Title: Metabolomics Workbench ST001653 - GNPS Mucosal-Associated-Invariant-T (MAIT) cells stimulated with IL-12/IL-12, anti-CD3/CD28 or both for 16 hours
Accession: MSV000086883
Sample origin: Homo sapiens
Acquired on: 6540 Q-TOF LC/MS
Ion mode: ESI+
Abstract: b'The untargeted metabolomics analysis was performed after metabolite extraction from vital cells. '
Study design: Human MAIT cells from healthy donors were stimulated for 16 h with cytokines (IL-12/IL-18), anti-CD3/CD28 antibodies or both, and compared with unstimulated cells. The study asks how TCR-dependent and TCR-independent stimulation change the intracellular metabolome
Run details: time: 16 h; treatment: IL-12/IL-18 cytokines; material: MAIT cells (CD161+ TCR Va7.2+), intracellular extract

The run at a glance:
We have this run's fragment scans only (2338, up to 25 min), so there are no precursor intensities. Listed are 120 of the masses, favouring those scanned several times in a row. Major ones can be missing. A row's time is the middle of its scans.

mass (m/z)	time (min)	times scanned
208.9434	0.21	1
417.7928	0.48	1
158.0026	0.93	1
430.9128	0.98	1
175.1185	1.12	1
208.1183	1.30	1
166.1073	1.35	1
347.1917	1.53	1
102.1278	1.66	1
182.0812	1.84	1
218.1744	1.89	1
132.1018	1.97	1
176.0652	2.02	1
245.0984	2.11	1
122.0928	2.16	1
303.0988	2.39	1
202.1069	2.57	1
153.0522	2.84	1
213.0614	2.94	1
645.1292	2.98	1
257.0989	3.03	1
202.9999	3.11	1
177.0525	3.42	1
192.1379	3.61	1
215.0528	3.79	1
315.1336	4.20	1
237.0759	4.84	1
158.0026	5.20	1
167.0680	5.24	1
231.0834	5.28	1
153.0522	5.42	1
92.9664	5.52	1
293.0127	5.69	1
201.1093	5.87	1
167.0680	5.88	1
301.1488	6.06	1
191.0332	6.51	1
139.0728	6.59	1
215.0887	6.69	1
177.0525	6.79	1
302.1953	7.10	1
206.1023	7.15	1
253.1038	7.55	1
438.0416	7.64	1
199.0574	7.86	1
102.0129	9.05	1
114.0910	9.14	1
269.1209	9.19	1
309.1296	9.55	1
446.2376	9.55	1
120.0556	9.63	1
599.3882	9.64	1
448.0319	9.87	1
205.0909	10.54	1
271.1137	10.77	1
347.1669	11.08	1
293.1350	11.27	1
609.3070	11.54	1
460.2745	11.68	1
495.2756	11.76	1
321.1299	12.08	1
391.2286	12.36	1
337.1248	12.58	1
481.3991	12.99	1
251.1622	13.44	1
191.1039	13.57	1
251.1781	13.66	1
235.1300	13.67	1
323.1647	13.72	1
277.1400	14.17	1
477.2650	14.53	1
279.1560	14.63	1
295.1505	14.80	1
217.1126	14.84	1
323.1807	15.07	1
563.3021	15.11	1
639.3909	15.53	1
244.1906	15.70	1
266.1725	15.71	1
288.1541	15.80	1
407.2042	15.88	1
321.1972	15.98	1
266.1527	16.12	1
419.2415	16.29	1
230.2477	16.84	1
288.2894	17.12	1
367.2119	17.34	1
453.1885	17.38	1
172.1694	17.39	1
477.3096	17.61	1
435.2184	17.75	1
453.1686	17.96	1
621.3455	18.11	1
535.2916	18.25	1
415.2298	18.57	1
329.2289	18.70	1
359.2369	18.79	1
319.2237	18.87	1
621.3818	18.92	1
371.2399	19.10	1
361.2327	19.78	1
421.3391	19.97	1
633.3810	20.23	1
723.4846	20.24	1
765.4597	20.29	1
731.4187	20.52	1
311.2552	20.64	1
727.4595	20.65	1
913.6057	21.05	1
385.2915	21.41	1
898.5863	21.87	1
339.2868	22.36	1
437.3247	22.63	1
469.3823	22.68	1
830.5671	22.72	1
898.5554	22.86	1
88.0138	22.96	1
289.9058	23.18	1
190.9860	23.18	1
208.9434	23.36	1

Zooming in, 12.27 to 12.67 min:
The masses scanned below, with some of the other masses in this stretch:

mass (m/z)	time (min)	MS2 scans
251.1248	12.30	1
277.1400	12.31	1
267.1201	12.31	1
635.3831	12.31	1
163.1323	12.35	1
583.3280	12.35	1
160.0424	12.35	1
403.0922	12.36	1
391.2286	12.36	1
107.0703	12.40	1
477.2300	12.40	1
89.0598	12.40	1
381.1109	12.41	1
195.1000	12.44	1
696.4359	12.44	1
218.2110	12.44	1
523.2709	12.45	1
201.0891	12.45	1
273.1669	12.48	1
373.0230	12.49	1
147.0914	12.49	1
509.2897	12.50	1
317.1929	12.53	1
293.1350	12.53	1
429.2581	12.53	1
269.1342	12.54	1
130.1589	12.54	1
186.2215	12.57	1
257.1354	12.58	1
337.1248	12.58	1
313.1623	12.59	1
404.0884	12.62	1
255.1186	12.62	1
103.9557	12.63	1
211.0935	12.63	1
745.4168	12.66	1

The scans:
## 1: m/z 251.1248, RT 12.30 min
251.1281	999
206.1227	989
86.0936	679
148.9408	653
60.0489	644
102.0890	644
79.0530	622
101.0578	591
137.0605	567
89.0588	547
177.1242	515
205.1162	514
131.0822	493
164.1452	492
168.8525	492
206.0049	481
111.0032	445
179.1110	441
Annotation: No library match. Formula: undetermined. Mass differences fit C2H2O3 to 177.1242.

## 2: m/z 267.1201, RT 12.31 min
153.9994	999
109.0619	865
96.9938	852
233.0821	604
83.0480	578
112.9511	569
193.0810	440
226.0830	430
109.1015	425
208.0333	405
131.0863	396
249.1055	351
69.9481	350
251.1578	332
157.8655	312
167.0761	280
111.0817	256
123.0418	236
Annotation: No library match. Formula: undetermined.

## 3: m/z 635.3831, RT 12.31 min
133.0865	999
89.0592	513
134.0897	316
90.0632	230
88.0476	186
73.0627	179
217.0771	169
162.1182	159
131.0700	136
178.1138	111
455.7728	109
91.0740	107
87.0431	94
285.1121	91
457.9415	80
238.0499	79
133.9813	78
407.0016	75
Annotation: [M+H]+ of C28H58O15, probably HO-PEG14-OH, OCCOCCOCCOCCOCCOCCOCCOCCOCCOCCOCCOCCOCCOCCO. (p = 0.83). Class: Organooxygen compounds.
Chance of each structure for C28H58O15 [M+H]+: HO-PEG14-OH, OCCOCCOCCOCCOCCOCCOCCOCCOCCOCCOCCOCCOCCOCCO, p=83% | other, p=17%
Peak assignments: 285.1121 = C17H17O4+ | 133.0865 = C6H13O3+ from *CCOCCOCCO | 131.0700 = C6H11O3+ | 89.0592 = C4H9O2+ from *CCOCCO | 87.0431 = C4H7O2+

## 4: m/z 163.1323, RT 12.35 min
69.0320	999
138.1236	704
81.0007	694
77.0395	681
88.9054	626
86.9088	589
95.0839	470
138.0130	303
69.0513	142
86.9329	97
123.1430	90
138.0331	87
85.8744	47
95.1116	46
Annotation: Ion formula probably C8H19O3+. This scan alone may not settle the call. Some main peaks are unassigned, so the spectrum may be mixed.

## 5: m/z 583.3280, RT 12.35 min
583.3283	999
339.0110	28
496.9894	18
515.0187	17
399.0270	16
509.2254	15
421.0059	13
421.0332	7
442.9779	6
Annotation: Ion formula probably C25H52NaO13+. This ion alone may not settle the call.

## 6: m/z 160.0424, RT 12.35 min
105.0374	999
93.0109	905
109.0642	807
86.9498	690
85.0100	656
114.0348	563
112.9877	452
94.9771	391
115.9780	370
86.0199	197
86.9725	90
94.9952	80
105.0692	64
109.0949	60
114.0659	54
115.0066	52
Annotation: Ion formula probably C6H10NO2S+. Some main peaks are unassigned, so the spectrum may be mixed.

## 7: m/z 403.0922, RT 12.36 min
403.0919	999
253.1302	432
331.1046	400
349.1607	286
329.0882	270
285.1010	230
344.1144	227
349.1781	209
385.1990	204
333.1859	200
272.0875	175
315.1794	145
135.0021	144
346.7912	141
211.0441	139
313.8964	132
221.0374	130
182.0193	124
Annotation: Ion formula probably C17H20N2NaO6S+. This ion alone may not settle the call.

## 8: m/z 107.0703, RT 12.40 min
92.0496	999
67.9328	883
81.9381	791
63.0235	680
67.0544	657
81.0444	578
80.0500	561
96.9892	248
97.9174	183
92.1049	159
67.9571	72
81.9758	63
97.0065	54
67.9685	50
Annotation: Ion formula probably C4H11O3+. This scan alone may not settle the call. Some main peaks are unassigned, so the spectrum may be mixed.

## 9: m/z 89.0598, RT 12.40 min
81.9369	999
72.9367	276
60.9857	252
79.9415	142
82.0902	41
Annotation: Ion formula probably C4H9O2+. This ion alone may not settle the call. Some main peaks are unassigned, so the spectrum may be mixed.

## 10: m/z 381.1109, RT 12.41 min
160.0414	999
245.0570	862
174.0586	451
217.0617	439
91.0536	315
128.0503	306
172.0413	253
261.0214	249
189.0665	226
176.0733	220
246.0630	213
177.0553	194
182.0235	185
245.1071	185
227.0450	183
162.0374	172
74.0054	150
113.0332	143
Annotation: Ion formula probably C17H21N2O6S+. This scan alone may not settle the call. (p = 0.69).
Peak assignments: 261.0214 = C13H9O4S+ | 227.0450 = C12H7N2O3+ | 217.0617 = C11H9N2O3+ | 189.0665 = C10H9N2O2+ | 177.0553 = C10H9O3+ | 176.0733 = C7H14NO2S+ | 174.0586 = C7H12NO2S+ | 162.0374 = C9H8NS+ | 128.0503 = C9H6N+ | 91.0536 = C7H7+ | 74.0054 = C2H4NS+

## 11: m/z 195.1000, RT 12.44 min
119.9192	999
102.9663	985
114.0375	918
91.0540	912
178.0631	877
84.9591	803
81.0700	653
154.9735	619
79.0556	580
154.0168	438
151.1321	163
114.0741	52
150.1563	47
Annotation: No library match. Formula: undetermined.

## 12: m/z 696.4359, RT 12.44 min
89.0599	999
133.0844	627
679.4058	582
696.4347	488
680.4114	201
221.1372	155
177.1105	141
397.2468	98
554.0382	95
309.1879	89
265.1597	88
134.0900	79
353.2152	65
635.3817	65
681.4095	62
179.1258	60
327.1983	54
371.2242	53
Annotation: Composition C30H66NO16+; not identified further. This scan alone may not settle the call.

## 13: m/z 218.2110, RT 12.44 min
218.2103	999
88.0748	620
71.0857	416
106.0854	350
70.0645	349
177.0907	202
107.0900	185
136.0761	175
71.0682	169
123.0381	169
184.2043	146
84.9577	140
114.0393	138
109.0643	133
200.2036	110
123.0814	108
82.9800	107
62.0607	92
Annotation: Likely formula C12H27NO2 ([M+H]+, ion C12H28NO2+).

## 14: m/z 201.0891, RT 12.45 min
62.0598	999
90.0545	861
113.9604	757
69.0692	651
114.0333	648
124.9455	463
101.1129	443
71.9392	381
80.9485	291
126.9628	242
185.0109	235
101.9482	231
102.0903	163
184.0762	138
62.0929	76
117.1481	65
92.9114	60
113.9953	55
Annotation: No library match. Formula: undetermined.

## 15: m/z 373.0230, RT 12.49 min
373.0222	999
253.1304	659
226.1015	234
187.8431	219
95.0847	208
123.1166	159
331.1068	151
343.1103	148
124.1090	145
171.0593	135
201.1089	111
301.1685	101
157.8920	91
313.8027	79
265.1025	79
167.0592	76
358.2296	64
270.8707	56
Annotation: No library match. Formula: undetermined.

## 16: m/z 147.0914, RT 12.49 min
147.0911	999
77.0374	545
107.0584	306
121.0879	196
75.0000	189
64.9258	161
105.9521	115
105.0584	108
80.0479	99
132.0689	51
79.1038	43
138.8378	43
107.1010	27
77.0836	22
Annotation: Ion formula probably C9H11N2+.

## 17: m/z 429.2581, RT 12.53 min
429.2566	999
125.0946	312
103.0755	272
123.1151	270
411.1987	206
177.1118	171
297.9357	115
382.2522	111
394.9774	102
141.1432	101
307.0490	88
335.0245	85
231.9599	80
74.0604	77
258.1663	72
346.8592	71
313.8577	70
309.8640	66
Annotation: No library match. Formula: undetermined.

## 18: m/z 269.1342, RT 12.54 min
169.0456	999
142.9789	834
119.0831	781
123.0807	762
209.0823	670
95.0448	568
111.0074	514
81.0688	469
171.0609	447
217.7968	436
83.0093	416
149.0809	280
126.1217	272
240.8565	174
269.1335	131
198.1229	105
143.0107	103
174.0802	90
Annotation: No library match. Formula: undetermined.

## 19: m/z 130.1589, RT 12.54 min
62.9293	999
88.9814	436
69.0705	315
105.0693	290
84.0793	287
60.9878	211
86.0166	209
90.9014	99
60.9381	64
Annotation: Composition C8H20N+; not identified further. Some main peaks are unassigned, so the spectrum may be mixed.

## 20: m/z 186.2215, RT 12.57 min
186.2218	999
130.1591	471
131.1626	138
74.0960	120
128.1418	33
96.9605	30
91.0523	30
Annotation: Ion formula probably C12H28N+. This spectrum alone may not be enough to confirm it. (p = 0.76).
Peak assignments: 186.2218 = C12H28N+ precursor | 130.1591 = C8H20N+ (loss of C4H8) | 74.0960 = C4H12N+

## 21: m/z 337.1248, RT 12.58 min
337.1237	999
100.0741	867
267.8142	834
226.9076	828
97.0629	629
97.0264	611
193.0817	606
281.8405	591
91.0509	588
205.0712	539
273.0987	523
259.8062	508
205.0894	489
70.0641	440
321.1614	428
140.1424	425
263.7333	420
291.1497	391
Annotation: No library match. Formula: undetermined.

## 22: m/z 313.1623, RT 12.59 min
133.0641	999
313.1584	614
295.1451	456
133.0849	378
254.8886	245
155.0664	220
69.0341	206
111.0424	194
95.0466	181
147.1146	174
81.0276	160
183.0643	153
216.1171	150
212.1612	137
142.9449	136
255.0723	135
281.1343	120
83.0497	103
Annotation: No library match. Formula: undetermined.

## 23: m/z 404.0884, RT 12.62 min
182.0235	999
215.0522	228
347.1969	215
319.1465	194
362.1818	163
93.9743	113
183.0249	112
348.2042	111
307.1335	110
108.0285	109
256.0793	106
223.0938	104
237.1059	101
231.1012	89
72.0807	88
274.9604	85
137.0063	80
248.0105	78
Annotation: Formula only (level 4): C16H16F3N3O4S, [M+H]+.
Peak assignments: 237.1059 = C12H17N2OS+ | 93.9743 = C4NS+ | 72.0807 = C4H10N+

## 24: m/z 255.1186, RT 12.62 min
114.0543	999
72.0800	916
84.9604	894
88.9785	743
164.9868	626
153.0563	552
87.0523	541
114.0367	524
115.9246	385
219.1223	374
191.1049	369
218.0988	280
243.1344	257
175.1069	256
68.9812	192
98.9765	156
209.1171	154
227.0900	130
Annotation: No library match. Formula: undetermined.

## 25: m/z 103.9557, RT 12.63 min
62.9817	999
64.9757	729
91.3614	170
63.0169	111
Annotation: Likely inorganic or metal-containing ion. (p = 0.80)

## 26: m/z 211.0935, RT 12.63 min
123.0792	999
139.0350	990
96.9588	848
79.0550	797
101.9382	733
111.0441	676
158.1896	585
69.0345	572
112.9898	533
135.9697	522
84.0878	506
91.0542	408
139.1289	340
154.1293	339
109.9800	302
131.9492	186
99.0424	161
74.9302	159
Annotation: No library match. Formula: undetermined.

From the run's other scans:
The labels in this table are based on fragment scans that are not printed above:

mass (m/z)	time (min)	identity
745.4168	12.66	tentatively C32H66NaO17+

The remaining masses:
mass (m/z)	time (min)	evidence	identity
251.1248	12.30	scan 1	unlabelled
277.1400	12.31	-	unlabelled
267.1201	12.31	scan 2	unlabelled
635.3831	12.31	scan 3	likely HO-PEG14-OH, C28H58O15 [M+H]+, usually a lab contaminant
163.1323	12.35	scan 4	tentatively C8H19O3+ (the spectrum may be mixed)
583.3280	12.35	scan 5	tentatively C25H52NaO13+
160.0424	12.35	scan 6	tentatively C6H10NO2S+ (the spectrum may be mixed)
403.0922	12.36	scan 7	tentatively C17H20N2NaO6S+
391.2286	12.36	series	likely an ethoxylated polymer, in a series 44.026 Da apart in neutral mass
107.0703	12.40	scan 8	tentatively C4H11O3+ (the spectrum may be mixed)
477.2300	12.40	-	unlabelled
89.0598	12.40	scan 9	tentatively C4H9O2+ (the spectrum may be mixed)
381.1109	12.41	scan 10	tentatively C17H21N2O6S+
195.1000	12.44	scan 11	unlabelled
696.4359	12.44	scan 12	probably C30H66NO16+, in a PEG-type series, so probably a contaminant
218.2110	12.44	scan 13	probably C12H27NO2 [M+H]+
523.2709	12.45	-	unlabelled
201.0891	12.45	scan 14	unlabelled
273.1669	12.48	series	likely an ethoxylated polymer, in a series 44.026 Da apart in neutral mass
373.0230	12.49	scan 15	unlabelled
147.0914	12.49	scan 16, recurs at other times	tentatively C9H11N2+ (perhaps background, or a peak's tail)
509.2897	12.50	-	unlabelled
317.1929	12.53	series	likely an ethoxylated polymer, in a series 44.026 Da apart in neutral mass
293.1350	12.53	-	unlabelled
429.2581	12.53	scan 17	unlabelled
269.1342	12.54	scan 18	unlabelled
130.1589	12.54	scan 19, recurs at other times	probably C8H20N+ (the spectrum may be mixed) (perhaps background, or a peak's tail)
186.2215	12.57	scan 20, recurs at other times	tentatively C12H28N+ (perhaps background, or a peak's tail)
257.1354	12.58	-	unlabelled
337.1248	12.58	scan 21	unlabelled
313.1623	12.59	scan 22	unlabelled
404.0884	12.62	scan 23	probably C16H16F3N3O4S [M+H]+
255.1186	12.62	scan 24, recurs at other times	unlabelled (perhaps background, or a peak's tail)
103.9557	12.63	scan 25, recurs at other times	probably an inorganic or metal-containing ion (perhaps background, or a peak's tail)
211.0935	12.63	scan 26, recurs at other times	unlabelled (perhaps background, or a peak's tail)